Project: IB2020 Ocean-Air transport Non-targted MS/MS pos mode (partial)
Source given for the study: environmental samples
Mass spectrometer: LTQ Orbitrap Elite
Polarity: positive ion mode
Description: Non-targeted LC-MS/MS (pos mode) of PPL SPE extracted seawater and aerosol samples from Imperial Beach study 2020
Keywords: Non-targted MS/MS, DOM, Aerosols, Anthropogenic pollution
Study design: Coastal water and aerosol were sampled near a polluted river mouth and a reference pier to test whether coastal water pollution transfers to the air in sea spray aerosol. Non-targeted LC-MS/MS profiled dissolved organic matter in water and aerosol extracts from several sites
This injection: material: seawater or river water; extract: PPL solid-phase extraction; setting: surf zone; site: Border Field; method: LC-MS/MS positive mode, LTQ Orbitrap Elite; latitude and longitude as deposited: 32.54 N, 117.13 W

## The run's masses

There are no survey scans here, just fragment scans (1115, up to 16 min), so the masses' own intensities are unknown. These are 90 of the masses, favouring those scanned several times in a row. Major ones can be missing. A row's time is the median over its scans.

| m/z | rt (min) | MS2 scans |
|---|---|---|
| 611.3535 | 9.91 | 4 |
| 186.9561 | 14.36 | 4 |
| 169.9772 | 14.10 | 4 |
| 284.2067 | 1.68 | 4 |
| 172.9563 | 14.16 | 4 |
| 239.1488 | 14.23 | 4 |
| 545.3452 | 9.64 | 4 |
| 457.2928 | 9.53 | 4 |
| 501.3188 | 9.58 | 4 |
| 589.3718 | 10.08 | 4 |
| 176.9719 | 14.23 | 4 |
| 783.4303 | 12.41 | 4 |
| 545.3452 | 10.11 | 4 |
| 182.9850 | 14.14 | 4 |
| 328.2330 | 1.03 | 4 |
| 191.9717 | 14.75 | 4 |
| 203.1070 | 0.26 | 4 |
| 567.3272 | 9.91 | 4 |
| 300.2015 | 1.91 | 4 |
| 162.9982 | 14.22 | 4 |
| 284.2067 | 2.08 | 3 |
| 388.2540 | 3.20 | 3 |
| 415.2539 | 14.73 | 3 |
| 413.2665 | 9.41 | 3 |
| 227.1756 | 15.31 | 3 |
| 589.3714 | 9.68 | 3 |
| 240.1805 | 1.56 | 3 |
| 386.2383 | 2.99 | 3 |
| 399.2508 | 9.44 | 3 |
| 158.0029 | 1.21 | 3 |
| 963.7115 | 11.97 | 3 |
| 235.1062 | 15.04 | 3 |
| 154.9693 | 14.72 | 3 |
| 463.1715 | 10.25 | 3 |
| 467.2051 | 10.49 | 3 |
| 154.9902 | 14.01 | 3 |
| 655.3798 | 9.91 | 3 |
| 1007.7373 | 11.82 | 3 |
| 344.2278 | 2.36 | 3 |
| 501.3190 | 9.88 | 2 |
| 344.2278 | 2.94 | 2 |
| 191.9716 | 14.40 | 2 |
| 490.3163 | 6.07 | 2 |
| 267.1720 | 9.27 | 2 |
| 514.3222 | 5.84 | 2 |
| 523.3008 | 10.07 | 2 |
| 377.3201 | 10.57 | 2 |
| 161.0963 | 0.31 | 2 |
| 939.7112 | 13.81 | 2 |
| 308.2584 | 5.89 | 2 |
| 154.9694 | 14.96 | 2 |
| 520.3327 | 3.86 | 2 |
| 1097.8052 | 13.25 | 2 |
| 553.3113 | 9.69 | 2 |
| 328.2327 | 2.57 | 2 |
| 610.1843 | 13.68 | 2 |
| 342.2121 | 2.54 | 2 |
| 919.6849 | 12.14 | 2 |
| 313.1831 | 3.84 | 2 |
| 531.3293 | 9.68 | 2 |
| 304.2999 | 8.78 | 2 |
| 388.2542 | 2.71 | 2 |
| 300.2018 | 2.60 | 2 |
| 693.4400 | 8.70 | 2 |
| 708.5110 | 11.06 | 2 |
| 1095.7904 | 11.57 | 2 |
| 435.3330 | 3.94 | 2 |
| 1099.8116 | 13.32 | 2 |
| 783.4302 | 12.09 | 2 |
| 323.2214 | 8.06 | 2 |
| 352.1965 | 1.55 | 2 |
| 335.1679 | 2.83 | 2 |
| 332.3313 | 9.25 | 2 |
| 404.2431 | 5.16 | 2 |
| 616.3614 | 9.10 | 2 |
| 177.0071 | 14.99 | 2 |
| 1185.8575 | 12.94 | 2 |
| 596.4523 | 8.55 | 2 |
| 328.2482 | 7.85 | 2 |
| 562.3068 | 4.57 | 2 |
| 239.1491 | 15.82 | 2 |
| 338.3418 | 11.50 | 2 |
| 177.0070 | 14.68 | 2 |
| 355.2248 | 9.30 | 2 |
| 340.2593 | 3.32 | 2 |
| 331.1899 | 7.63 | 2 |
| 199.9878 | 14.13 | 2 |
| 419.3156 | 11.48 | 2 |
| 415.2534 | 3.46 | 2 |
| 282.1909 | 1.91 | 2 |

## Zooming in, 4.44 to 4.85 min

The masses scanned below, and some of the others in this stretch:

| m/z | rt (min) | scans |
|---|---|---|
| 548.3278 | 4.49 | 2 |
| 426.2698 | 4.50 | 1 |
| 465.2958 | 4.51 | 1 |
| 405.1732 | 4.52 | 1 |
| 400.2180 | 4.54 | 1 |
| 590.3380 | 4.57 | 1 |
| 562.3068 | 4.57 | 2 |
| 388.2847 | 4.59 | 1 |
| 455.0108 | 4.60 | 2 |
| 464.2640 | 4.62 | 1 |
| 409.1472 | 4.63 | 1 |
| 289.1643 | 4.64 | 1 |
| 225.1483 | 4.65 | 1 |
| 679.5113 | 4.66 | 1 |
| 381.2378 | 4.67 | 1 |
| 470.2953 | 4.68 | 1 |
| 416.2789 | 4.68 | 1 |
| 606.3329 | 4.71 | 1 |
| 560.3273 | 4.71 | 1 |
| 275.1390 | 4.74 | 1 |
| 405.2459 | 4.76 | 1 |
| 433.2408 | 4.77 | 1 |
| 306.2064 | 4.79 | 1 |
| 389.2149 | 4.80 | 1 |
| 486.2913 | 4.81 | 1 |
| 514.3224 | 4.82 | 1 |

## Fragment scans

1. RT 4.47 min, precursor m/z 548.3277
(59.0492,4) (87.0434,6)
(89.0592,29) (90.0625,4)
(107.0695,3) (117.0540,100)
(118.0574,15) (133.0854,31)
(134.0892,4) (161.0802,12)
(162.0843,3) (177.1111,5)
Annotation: [M+NH4]+ of C23H46O13, probably COC(=O)COCCOCCOCCOCCOCCOCCOCCOCCOCCOCCO. Likely class: Carboxylic acids and derivatives.
Possible structures for C23H46O13 [M+NH4]+ (probability): COC(=O)COCCOCCOCCOCCOCCOCCOCCOCCOCCOCCO (0.72) | O=C(O)CCOCCOCCOCCOCCOCCOCCOCCOCCOCCOCCO (0.04) | not listed (0.24)
Annotated peaks: 177.1111 C8H17O4+ from *CCOCCOCCOCCO | 161.0802 C7H13O4+ | 133.0854 C6H13O3+ from *CCOCCOCCO | 117.0540 C5H9O3+ | 89.0592 C4H9O2+ from *CCOCCO | 87.0434 C4H7O2+

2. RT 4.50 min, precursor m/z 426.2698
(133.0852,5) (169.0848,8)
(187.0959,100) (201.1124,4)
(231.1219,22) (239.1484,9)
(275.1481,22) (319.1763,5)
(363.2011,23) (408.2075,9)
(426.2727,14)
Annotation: Best ion formula, uncertain: C19H40NO9+. Another ion of the same compound would help confirm this.
Annotated peaks: 426.2727 C19H40NO9+ precursor | 239.1484 C10H23O6+ | 231.1219 C11H19O5+ | 187.0959 C9H15O4+ | 169.0848 C9H13O3+ | 133.0852 C6H13O3+

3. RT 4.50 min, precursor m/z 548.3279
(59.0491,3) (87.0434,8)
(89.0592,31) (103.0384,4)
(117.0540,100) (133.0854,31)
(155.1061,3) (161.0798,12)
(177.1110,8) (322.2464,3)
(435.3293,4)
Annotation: [M+NH4]+ of C23H46O13, probably COC(=O)COCCOCCOCCOCCOCCOCCOCCOCCOCCOCCO. Likely class: Carboxylic acids and derivatives.
Possible structures for C23H46O13 [M+NH4]+ (probability): COC(=O)COCCOCCOCCOCCOCCOCCOCCOCCOCCOCCO (0.72) | O=C(O)CCOCCOCCOCCOCCOCCOCCOCCOCCOCCOCCO (0.04) | not listed (0.24)
Annotated peaks: 177.1110 C8H17O4+ from *CCOCCOCCOCCO | 161.0798 C7H13O4+ | 133.0854 C6H13O3+ from *CCOCCOCCO | 117.0540 C5H9O3+ | 89.0592 C4H9O2+ from *CCOCCO | 87.0434 C4H7O2+

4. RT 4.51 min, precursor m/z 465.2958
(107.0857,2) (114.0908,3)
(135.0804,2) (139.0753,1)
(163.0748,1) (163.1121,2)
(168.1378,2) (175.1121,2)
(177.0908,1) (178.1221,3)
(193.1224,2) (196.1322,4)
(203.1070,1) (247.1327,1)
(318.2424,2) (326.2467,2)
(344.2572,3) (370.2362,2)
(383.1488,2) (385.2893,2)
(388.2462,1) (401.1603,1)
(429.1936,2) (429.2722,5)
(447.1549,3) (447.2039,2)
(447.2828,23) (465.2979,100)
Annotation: Precursor loses H2O to 447.2828, 2 H2O to 429.2722. Tentative formulas, best first: C25H41N2O6+, score 0.95. Assuming C25H41N2O6+: assigned ions: 447.2828 C25H39N2O5+, 429.2722 C25H37N2O4+, 388.2462 C23H34NO4+, 370.2362 C23H32NO3+, 344.2572 C22H34NO2+, 326.2467 C22H32NO+, 318.2424 C20H32NO2+, 247.1327 C15H19O3+, 196.1322 C11H18NO2+, 193.1224 C12H17O2+, 178.1221 C11H16NO+, 177.0908 C11H13O2+, 168.1378 C10H18NO+, 163.1121 C11H15O+, 163.0748 C10H11O2+, 139.0753 C8H11O2+, 135.0804 C9H11O+, 114.0908 C6H12NO+, 107.0857 C8H11+. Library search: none.

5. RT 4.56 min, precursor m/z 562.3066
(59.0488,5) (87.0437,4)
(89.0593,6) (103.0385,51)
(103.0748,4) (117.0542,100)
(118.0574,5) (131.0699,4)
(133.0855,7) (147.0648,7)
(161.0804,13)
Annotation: Tentatively COC(=O)COCCOCCOCCOCCOCCOCCOCCOCCOCCOCC(=O)O (C23H44O14, [M+NH4]+). Likely class: Carboxylic acids and derivatives.
Possible structures for C23H44O14 [M+NH4]+ (probability): COC(=O)COCCOCCOCCOCCOCCOCCOCCOCCOCCOCC(=O)O (0.63) | not listed (0.37)
Annotated peaks: 161.0804 C7H13O4+ | 147.0648 C6H11O4+ | 133.0855 C6H13O3+ | 117.0542 C5H9O3+ | 103.0748 C5H11O2+ | 103.0385 C4H7O3+ | 89.0593 C4H9O2+ | 87.0437 C4H7O2+ | 59.0488 C3H7O+

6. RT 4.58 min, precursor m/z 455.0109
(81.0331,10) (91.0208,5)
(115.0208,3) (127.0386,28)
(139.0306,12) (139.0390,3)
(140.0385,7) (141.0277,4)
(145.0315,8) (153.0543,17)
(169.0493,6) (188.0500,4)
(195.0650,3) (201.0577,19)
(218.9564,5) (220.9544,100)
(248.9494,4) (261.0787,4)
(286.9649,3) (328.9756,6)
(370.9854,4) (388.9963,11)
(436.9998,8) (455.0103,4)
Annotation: Small ions: 169.0493 C8H9O4+, 153.0543 C8H9O3+, 127.0386 C6H7O3+, 81.0331 C5H5O+. Formula: undetermined. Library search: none.

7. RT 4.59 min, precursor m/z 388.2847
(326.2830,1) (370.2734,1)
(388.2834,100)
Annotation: Ion formula C24H38NO3+; adduct and structure open. This scan alone may not settle the call.
Annotated peaks: 388.2834 C24H38NO3+ precursor | 370.2734 C24H36NO2+ (H2O lost) | 326.2830 C23H36N+ (CH2O3 lost)

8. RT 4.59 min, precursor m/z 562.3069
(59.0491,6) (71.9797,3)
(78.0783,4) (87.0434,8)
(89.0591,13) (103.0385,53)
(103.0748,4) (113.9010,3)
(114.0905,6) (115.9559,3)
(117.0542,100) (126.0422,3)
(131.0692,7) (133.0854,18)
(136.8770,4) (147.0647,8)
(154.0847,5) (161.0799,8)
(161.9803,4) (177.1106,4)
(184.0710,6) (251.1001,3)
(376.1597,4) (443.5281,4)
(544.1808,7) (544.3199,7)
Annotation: Tentatively COC(=O)COCCOCCOCCOCCOCCOCCOCCOCCOCCOCC(=O)O (C23H44O14, [M+NH4]+). Likely class: Carboxylic acids and derivatives.
Possible structures for C23H44O14 [M+NH4]+ (probability): COC(=O)COCCOCCOCCOCCOCCOCCOCCOCCOCCOCC(=O)O (0.61) | not listed (0.39)
Annotated peaks: 177.1106 C8H17O4+ | 161.0799 C7H13O4+ | 154.0847 C8H12NO2+ | 147.0647 C6H11O4+ | 133.0854 C6H13O3+ | 131.0692 C6H11O3+ | 117.0542 C5H9O3+ | 103.0748 C5H11O2+ | 103.0385 C4H7O3+ | 89.0591 C4H9O2+ | 87.0434 C4H7O2+ | 59.0491 C3H7O+

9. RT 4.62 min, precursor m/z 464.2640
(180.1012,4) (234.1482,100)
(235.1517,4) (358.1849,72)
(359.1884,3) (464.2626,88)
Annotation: Best ion formula, uncertain: C25H38NO7+.
Annotated peaks: 464.2626 C25H38NO7+ precursor | 358.1849 C17H28NO7+ | 234.1482 C14H20NO2+

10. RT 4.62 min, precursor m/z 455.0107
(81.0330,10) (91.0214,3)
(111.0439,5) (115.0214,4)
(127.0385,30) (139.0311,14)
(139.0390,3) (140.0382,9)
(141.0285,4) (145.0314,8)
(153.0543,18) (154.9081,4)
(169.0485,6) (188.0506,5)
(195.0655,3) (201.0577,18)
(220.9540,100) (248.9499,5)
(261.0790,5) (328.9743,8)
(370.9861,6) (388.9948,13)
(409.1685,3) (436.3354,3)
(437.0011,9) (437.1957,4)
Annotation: Small ions: 153.0543 C8H9O3+, 127.0385 C6H7O3+, 81.0330 C5H5O+. Formula: undetermined. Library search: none.

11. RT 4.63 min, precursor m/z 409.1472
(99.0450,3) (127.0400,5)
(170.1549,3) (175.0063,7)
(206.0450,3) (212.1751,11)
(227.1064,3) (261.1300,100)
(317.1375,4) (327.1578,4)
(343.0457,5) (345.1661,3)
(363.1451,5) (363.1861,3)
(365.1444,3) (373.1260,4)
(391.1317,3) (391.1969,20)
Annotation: Reads as calcium adduct ion (CaC18H29N2O4S+).

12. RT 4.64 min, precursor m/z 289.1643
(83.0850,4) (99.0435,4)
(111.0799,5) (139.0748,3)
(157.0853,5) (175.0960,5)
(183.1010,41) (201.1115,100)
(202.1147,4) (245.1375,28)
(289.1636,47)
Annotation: C14H25O6+; most likely C14H24O6 as [M+H]+. No structure assigned.
Possible structures for C14H24O6 [M+H]+ (probability): O=C1CCCCCCC(=O)OCCOCCOCCO1 (in silico) (0.16) | not listed (0.84)
Annotated peaks: 289.1636 C14H25O6+ precursor | 245.1375 C12H21O5+ (C2H4O lost) | 201.1115 C10H17O4+ (C4H8O2 lost) | 183.1010 C10H15O3+ | 175.0960 C8H15O4+ | 157.0853 C8H13O3+ | 111.0799 C7H11O+ | 99.0435 C5H7O2+ | 83.0850 C6H11+

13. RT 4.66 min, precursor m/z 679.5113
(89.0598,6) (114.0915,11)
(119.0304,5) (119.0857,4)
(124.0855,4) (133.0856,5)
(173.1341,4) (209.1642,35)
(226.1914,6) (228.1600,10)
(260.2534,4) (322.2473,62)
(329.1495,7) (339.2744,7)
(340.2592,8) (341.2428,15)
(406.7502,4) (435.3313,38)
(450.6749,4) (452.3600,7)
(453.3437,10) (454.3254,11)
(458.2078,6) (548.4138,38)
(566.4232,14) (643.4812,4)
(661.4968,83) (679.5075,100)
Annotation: Best ion formula, uncertain: C36H67N6O6+.
Annotated peaks: 679.5075 C36H67N6O6+ precursor | 661.4968 C36H65N6O5+ (H2O lost) | 548.4138 C30H54N5O4+ | 454.3254 C24H44N3O5+ | 453.3437 C26H47NO5+• | 435.3313 C24H43N4O3+ | 339.2744 C18H35N4O2+ | 322.2473 C18H32N3O2+ | 209.1642 C12H21N2O+ | 124.0855 C6H10N3+ | 119.0857 C9H11+ | 114.0915 C6H12NO+

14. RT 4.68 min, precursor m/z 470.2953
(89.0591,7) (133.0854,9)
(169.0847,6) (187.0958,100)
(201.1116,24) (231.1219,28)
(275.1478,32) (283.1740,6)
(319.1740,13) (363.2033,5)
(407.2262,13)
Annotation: Small ions: 133.0854 C6H13O3+, 89.0591 C4H9O2+. Tentative formulas, best first: C21H44NO10+, score 0.43. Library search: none.

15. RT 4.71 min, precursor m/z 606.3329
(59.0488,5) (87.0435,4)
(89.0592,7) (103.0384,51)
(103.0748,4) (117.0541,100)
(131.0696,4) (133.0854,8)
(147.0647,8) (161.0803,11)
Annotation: [M+NH4]+ of C25H48O15, probably COC(=O)COCCOCCOCCOCCOCCOCCOCCOCCOCCOCCOCC(=O)O. Likely class: Carboxylic acids and derivatives.
Possible structures for C25H48O15 [M+NH4]+ (probability): COC(=O)COCCOCCOCCOCCOCCOCCOCCOCCOCCOCCOCC(=O)O (0.71) | not listed (0.29)
Annotated peaks: 161.0803 C7H13O4+ from *CCOCCOCC(=O)OC | 147.0647 C6H11O4+ | 133.0854 C6H13O3+ | 117.0541 C5H9O3+ from *CCOCC(=O)OC | 103.0748 C5H11O2+ | 103.0384 C4H7O3+ | 89.0592 C4H9O2+ | 87.0435 C4H7O2+ | 59.0488 C3H7O+

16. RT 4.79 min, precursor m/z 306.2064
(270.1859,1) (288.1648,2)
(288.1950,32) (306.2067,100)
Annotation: C18H28NO3+; most likely C18H27NO3 as [M+H]+. No structure assigned.
Possible structures for C18H27NO3 [M+H]+ (probability): Preubetain E, CN1C(CCCCCC(=O)O)CC(O)C1Cc1ccccc1 (0.10) | CCCCCC(O)C=CCNC(Cc1ccccc1)C(=O)O (0.03) | CC(CCC(=O)O)C1CCC2C3CCC(=O)NC3=CCC12C (0.03) | not listed (0.84)
Annotated peaks: 306.2067 C18H28NO3+ precursor | 288.1950 C18H26NO2+ (H2O lost)

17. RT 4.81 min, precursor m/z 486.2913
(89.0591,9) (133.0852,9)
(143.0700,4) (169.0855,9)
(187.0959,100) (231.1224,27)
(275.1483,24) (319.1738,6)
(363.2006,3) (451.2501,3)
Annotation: C21H44NO11+; most likely C21H40O11 as [M+NH4]+. No structure assigned.
Possible structures for C21H40O11 [M+NH4]+ (probability): O=C(O)CCCCCC(=O)OCCOCCOCCOCCOCCOCCOCCO (in silico) (0.16) | not listed (0.84)
Annotated peaks: 231.1224 C11H19O5+ | 187.0959 C9H15O4+ | 169.0855 C9H13O3+ | 133.0852 C6H13O3+ | 89.0591 C4H9O2+

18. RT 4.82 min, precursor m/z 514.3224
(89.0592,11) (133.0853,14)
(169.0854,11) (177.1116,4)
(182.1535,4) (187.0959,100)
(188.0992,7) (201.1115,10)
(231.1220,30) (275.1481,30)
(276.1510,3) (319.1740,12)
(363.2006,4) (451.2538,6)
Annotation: C23H48NO11+; most likely C23H44O11 as [M+NH4]+. No structure assigned.
Annotated peaks: 275.1481 C13H23O6+ | 231.1220 C11H19O5+ | 201.1115 C10H17O4+ | 187.0959 C9H15O4+ | 169.0854 C9H13O3+ | 133.0853 C6H13O3+ | 89.0592 C4H9O2+

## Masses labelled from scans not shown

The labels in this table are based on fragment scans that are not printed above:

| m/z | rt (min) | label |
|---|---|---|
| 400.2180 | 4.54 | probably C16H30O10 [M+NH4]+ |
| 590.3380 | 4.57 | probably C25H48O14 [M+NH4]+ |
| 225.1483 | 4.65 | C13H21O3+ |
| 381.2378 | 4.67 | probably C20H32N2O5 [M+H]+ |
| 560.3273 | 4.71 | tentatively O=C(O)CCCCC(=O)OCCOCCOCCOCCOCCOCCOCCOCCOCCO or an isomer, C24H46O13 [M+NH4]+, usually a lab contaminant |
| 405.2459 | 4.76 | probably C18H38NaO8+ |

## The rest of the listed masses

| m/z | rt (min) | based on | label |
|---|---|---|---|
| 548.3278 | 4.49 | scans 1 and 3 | likely COC(=O)COCCOCCOCCOCCOCCOCCOCCOCCOCCOCCO, C23H46O13 [M+NH4]+, usually a lab contaminant |
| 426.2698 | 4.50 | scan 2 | tentatively C19H40NO9+, in a PEG-type series, so probably a contaminant |
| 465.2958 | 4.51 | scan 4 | no label |
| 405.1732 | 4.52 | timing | probably [M+Na]+ of the molecule that gives 400.2180 (C16H30O10) |
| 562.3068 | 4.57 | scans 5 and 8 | tentatively COC(=O)COCCOCCOCCOCCOCCOCCOCCOCCOCCOCC(=O)O, C23H44O14 [M+NH4]+, usually a lab contaminant |
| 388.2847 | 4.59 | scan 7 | probably C24H38NO3+ |
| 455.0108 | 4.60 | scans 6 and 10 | no label |
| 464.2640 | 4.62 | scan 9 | tentatively C25H38NO7+ |
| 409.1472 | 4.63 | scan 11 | probably a calcium adduct ion |
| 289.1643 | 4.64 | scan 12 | probably C14H24O6 [M+H]+ |
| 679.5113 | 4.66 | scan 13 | tentatively C36H67N6O6+ |
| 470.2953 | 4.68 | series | probably an ethoxylated polymer, one of a series with steps of C2H4O |
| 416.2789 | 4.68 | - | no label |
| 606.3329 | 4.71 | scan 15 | likely COC(=O)COCCOCCOCCOCCOCCOCCOCCOCCOCCOCCOCC(=O)O, C25H48O15 [M+NH4]+, usually a lab contaminant |
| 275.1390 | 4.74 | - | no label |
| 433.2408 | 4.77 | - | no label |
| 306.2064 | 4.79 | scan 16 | probably C18H27NO3 [M+H]+ |
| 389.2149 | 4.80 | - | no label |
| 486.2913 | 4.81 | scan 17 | probably C21H40O11 [M+NH4]+ |
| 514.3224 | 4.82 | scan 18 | probably C23H44O11 [M+NH4]+, in a PEG-type series, so probably a contaminant |

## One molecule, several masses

- At 4.54 min, 2 masses probably come from one molecule, C16H30O10: 400.2180 [M+NH4]+ and 405.1732 [M+Na]+.